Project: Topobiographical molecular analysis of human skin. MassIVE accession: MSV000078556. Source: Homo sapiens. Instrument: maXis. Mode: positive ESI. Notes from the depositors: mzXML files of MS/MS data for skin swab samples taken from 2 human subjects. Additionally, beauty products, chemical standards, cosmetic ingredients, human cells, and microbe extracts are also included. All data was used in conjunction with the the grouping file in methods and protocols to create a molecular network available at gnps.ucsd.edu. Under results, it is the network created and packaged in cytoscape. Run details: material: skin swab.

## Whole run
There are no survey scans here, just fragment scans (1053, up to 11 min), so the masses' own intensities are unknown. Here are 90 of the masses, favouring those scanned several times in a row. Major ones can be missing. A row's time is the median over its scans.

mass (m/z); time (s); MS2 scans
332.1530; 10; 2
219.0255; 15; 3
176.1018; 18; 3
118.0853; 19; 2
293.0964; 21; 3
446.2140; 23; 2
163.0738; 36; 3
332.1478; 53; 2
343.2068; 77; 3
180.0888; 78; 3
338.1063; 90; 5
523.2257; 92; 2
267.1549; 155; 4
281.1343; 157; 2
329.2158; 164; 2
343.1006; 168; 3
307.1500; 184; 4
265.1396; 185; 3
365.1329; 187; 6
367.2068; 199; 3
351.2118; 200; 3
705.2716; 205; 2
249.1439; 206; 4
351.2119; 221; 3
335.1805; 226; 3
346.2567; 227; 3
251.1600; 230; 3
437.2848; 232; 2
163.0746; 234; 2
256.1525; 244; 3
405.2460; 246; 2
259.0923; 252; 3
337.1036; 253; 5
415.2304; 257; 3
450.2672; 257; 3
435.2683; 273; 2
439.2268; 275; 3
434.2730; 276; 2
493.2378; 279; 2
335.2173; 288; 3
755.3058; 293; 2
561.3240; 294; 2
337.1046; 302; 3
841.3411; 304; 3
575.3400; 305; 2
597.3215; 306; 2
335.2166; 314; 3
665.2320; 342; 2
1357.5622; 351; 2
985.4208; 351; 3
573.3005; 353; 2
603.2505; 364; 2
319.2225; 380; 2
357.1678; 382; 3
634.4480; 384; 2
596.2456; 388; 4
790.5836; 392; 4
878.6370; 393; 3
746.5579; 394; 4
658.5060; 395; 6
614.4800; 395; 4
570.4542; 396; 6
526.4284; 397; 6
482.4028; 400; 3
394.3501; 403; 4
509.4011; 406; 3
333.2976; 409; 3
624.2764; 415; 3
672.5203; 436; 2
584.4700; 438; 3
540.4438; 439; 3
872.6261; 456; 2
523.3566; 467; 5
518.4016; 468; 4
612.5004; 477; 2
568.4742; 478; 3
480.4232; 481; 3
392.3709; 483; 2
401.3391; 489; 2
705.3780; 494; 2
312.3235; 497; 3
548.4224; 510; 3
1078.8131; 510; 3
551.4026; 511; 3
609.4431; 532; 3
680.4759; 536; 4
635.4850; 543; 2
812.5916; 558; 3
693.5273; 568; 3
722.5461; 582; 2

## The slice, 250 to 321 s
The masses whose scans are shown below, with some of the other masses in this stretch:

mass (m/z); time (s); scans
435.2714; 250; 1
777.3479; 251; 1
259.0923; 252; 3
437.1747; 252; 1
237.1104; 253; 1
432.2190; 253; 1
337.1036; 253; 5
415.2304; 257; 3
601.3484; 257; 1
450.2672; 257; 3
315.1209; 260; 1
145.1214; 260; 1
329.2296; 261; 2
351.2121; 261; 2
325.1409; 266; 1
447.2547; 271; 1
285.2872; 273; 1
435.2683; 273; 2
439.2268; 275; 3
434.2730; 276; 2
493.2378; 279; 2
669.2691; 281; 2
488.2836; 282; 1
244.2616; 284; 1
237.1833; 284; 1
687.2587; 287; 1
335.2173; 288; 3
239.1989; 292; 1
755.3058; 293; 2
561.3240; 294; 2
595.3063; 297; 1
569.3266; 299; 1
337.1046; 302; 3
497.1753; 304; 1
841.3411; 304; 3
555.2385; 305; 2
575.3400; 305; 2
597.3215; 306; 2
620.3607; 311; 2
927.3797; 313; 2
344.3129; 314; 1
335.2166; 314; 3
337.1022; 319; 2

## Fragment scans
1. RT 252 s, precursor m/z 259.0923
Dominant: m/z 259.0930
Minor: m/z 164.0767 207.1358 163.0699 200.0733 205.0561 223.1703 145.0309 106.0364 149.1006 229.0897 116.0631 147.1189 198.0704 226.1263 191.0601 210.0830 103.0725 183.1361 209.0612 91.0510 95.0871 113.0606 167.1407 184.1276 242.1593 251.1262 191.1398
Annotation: Tentative composition C13H16NaO4+. This ion alone may not settle the call.

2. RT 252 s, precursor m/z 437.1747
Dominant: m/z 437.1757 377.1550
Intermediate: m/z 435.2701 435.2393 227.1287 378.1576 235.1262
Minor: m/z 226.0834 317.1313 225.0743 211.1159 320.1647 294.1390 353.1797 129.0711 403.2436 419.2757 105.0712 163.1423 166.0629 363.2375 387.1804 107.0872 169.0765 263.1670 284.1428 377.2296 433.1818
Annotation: Tentative composition C20H30NaO9+. A better scan would help confirm this.

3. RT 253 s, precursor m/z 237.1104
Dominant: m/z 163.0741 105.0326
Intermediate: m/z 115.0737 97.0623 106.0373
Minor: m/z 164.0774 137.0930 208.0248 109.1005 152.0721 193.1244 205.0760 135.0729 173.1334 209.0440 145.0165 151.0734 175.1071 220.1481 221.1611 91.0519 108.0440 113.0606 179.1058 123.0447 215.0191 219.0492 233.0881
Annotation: Likely formula C13H16O4 ([M+H]+, ion C13H17O4+). A better scan would help confirm this. (p = 0.78).
Assigned peaks: 91.0519 C7H7+ | 105.0326 C7H5O+ | 109.1005 C8H13+ | 113.0606 C6H9O2+ | 115.0737 C6H11O2+ | 123.0447 C7H7O2+ | 151.0734 C9H11O2+ loss of C4H6O2 | 163.0741 C10H11O2+ loss of C3H6O2 | 179.1058 C11H15O2+ loss of C2H2O2
Ranked candidates for C13H16O4 [M+H]+: 3-propanoyloxypropyl benzoate, CCC(=O)OCCCOC(=O)c1ccccc1: 0.08 | CC(=O)COCC(C)OC(=O)c1ccccc1 (in silico): 0.04 | none of these: 0.88

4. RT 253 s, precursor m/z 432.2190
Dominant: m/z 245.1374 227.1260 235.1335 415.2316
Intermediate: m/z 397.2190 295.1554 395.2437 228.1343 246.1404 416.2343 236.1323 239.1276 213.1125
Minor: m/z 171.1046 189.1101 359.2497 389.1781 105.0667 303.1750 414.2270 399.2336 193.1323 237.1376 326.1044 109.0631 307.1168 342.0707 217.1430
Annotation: Tentative composition C20H34NO9+. A better scan would help confirm this. (p = 0.80).
Assigned peaks: 109.0631 C7H9O+ | 189.1101 C9H17O4+ | 213.1125 C11H17O4+ | 217.1430 C11H21O4+ | 227.1260 C12H19O4+ | 235.1335 C14H19O3+ | 239.1276 C13H19O4+ | 245.1374 C12H21O5+ | 303.1750 C15H27O6+ | 389.1781 C18H29O9+ loss of C2H5N

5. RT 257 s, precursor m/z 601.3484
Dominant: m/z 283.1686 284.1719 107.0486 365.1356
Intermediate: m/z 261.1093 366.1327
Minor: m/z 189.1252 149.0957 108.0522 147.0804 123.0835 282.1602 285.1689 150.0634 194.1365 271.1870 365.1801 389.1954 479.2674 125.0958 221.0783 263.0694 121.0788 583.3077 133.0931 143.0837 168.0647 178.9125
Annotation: Tentative composition C38H49O6+. A better scan would help confirm this. (p = 0.73).
Assigned peaks: 107.0486 C7H7O+ | 125.0958 C8H13O+ | 143.0837 C11H11+ | 147.0804 C10H11O+ | 149.0957 C10H13O+ | 189.1252 C13H17O+ | 221.0783 C12H13O4+ | 261.1093 C15H17O4+ | 263.0694 C17H11O3+ | 271.1870 C15H27O4+ | 283.1686 C19H23O2+ | 285.1689 C15H25O5+ | 365.1356 C22H21O5+ | 389.1954 C22H29O6+

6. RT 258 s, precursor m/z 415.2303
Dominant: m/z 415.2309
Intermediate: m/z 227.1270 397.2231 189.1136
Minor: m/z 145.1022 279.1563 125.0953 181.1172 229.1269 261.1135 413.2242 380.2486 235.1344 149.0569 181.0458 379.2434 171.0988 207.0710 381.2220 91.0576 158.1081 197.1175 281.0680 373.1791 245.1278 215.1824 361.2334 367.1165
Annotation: Tentative composition C21H35O8+. May be an in-source fragment.

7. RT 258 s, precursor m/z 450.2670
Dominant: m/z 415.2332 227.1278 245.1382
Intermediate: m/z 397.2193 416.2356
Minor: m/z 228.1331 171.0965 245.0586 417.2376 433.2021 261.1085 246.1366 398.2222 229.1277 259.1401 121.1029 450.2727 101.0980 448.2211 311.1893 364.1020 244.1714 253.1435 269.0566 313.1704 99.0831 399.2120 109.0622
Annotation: Tentative composition C21H40NO9+.
Assigned peaks: 227.1278 C12H19O4+ | 245.1382 C12H21O5+ | 397.2193 C21H33O7+ loss of 2 H2O + NH3 | 415.2332 C21H35O8+ loss of H2O + NH3

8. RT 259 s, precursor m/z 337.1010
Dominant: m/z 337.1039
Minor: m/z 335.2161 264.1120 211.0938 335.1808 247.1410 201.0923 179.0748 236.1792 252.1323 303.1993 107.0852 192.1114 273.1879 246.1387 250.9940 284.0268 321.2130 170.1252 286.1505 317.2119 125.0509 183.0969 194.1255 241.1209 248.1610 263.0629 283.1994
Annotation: Tentative composition C18H18NaO5+. This ion alone may not settle the call.

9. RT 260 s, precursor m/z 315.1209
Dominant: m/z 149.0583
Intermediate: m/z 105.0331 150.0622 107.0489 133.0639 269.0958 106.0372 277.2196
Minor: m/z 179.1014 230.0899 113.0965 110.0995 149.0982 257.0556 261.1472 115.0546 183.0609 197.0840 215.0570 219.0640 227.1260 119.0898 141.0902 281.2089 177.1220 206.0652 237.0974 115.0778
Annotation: Tentative composition C18H19O5+. (p = 0.58).
Assigned peaks: 105.0331 C7H5O+ | 107.0489 C7H7O+ | 113.0965 C7H13O+ | 115.0546 C9H7+ | 133.0639 C9H9O+ | 141.0902 C8H13O2+ | 149.0583 C9H9O2+ | 219.0640 C12H11O4+ loss of C6H8O
Ranked candidates for C18H18O5 [M+H]+: Diethylene glycol dibenzoate, O=C(OCCOCCOC(=O)c1ccccc1)c1ccccc1: 0.43 | none of these: 0.57

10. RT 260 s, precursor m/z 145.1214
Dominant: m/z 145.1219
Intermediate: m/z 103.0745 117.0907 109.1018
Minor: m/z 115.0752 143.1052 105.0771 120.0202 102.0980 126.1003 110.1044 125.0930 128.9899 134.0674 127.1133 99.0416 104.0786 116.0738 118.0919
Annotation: Likely formula C8H16O2 ([M+H]+, ion C8H17O2+). A better scan would help confirm this. (p = 0.75).
Assigned peaks: 103.0745 C5H11O2+ loss of C3H6 | 109.1018 C8H13+ loss of 2 H2O | 115.0752 C6H11O2+ loss of C2H6 | 117.0907 C6H13O2+ loss of C2H4 | 145.1219 C8H17O2+ precursor
Ranked candidates for C8H16O2 [M+H]+: Valproic acid, CCCC(CCC)C(=O)O: 0.31 | Methyl heptanoate, CCCCCCC(=O)OC: 0.09 | octanoate, CCCCCCCC(=O)O: 0.08 | 2-Methylheptanoic acid, CCCCCC(C)C(=O)O: 0.06 | 2-Ethylhexanoic acid, CCCCC(CC)C(=O)O: 0.05 | none of these: 0.41

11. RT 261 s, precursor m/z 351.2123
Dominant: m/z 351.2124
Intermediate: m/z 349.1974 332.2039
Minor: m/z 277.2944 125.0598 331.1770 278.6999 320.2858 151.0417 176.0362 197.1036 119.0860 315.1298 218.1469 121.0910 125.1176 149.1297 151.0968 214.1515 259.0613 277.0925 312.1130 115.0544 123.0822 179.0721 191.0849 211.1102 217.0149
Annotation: Tentative composition C18H32NaO5+. This ion alone may not settle the call.

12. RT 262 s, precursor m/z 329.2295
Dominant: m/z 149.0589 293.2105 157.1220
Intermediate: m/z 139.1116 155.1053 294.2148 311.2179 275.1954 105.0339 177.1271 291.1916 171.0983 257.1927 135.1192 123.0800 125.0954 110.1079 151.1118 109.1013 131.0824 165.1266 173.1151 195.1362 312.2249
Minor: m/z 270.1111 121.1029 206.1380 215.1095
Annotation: Tentative composition C18H33O5+. (p = 0.58).
Assigned peaks: 105.0339 C7H5O+ | 109.1013 C8H13+ | 123.0800 C8H11O+ | 125.0954 C8H13O+ | 139.1116 C9H15O+ | 149.0589 C9H9O2+ | 151.1118 C10H15O+ | 155.1053 C9H15O2+ | 157.1220 C9H17O2+ | 165.1266 C11H17O+ | 173.1151 C9H17O3+ | 177.1271 C12H17O+ | 195.1362 C12H19O2+ | 293.2105 C18H29O3+ loss of 2 H2O | 311.2179 C18H31O4+ loss of H2O

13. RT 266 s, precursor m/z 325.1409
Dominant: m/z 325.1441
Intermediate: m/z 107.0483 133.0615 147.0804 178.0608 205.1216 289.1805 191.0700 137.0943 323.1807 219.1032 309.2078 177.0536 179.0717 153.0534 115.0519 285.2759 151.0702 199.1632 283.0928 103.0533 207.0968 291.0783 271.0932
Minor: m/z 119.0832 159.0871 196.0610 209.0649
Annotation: Tentative composition C20H21O4+. This spectrum alone may not be enough to confirm it.

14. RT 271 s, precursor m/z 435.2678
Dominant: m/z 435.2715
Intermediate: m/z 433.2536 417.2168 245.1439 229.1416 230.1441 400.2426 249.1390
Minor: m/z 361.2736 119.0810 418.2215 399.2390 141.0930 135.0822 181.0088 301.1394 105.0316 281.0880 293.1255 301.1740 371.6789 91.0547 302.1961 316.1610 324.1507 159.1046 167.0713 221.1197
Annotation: Tentative composition C23H40NaO6+. This ion alone may not settle the call.

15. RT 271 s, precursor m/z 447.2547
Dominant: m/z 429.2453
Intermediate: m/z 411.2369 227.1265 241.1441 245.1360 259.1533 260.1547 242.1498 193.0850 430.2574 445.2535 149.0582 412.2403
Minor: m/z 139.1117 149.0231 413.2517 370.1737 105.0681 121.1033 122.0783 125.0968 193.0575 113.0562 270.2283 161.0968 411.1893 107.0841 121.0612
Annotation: Tentative composition C22H39O9+.
Assigned peaks: 105.0681 C8H9+ | 107.0841 C8H11+ | 125.0968 C8H13O+ | 139.1117 C9H15O+ | 149.0231 C8H5O3+ | 149.0582 C9H9O2+ | 161.0968 C11H13O+ | 193.0850 C11H13O3+ | 227.1265 C12H19O4+ | 241.1441 C13H21O4+ | 245.1360 C12H21O5+ | 259.1533 C13H23O5+ | 411.2369 C22H35O7+ loss of 2 H2O | 429.2453 C22H37O8+ loss of H2O

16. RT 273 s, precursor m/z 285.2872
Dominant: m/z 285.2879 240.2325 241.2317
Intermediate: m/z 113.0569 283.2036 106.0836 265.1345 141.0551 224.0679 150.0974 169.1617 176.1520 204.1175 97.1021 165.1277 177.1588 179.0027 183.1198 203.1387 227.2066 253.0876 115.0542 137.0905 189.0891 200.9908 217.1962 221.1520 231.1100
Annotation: Tentative composition C17H37N2O+. A better scan would help confirm this. Much of the strong signal is not assigned to this ion.

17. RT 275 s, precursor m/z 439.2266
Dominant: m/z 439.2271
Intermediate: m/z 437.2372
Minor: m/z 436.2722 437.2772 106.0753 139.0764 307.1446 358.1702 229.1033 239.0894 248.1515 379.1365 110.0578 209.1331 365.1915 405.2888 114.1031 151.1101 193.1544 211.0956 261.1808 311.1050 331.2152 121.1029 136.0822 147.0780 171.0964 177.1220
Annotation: Tentative composition C21H36NaO8+. This ion alone may not settle the call. (p = 0.70).
Assigned peaks: 139.0764 C8H11O2+ | 171.0964 C7H16NaO3+ | 177.1220 C10H18NaO+ | 193.1544 C11H22NaO+ | 209.1331 C16H17+ | 211.0956 C11H15O4+ | 311.1050 C13H20NaO7+ | 439.2271 C21H36NaO8+ precursor

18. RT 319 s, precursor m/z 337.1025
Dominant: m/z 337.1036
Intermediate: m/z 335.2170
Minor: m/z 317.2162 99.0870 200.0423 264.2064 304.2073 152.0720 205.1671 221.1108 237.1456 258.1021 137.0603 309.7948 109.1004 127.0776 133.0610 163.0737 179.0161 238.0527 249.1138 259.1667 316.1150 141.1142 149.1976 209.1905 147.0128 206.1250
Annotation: Composition C18H18NaO5+; not identified further. This ion alone may not settle the call.

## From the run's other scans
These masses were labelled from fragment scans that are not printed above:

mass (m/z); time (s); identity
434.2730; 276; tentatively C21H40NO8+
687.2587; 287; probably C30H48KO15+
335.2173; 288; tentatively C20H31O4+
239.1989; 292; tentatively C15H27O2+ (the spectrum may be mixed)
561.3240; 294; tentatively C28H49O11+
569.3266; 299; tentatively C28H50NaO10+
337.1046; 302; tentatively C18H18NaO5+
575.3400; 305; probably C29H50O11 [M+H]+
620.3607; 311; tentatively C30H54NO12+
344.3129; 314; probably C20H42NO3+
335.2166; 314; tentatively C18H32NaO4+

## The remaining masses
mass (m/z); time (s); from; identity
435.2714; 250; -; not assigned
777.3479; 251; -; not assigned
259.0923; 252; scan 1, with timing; probably [M+Na]+ of the molecule that gives 237.1104 (C13H16O4)
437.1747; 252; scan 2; tentatively C20H30NaO9+
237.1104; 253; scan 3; probably C13H16O4 [M+H]+
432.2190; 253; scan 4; tentatively C20H34NO9+
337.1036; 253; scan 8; tentatively C18H18NaO5+
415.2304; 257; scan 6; tentatively C21H35O8+
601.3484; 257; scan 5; tentatively C38H49O6+
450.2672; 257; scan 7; tentatively C21H40NO9+
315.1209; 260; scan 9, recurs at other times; tentatively C18H19O5+ (perhaps background, or a peak's tail)
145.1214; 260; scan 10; probably C8H16O2 [M+H]+
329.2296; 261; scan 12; tentatively C18H33O5+
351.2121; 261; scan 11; tentatively C18H32NaO5+
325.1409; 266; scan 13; tentatively C20H21O4+
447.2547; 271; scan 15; tentatively C22H39O9+
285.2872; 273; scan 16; tentatively C17H37N2O+ (the spectrum may be mixed)
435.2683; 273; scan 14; tentatively C23H40NaO6+
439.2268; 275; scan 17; tentatively C21H36NaO8+
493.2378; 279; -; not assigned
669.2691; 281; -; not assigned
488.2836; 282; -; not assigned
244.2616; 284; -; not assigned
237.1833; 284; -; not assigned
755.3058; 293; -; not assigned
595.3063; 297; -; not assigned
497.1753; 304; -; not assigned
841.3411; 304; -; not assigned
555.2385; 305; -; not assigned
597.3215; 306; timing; probably [M+Na]+ of the molecule that gives 575.3400 (C29H50O11)
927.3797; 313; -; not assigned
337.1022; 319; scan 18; probably C18H18NaO5+

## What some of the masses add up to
- At 253 s, 2 masses probably come from one molecule, C13H16O4: 237.1104 [M+H]+ and 259.0923 [M+Na]+.
- At 305 s, 2 masses probably come from one molecule, C29H50O11: 575.3400 [M+H]+ and 597.3215 [M+Na]+.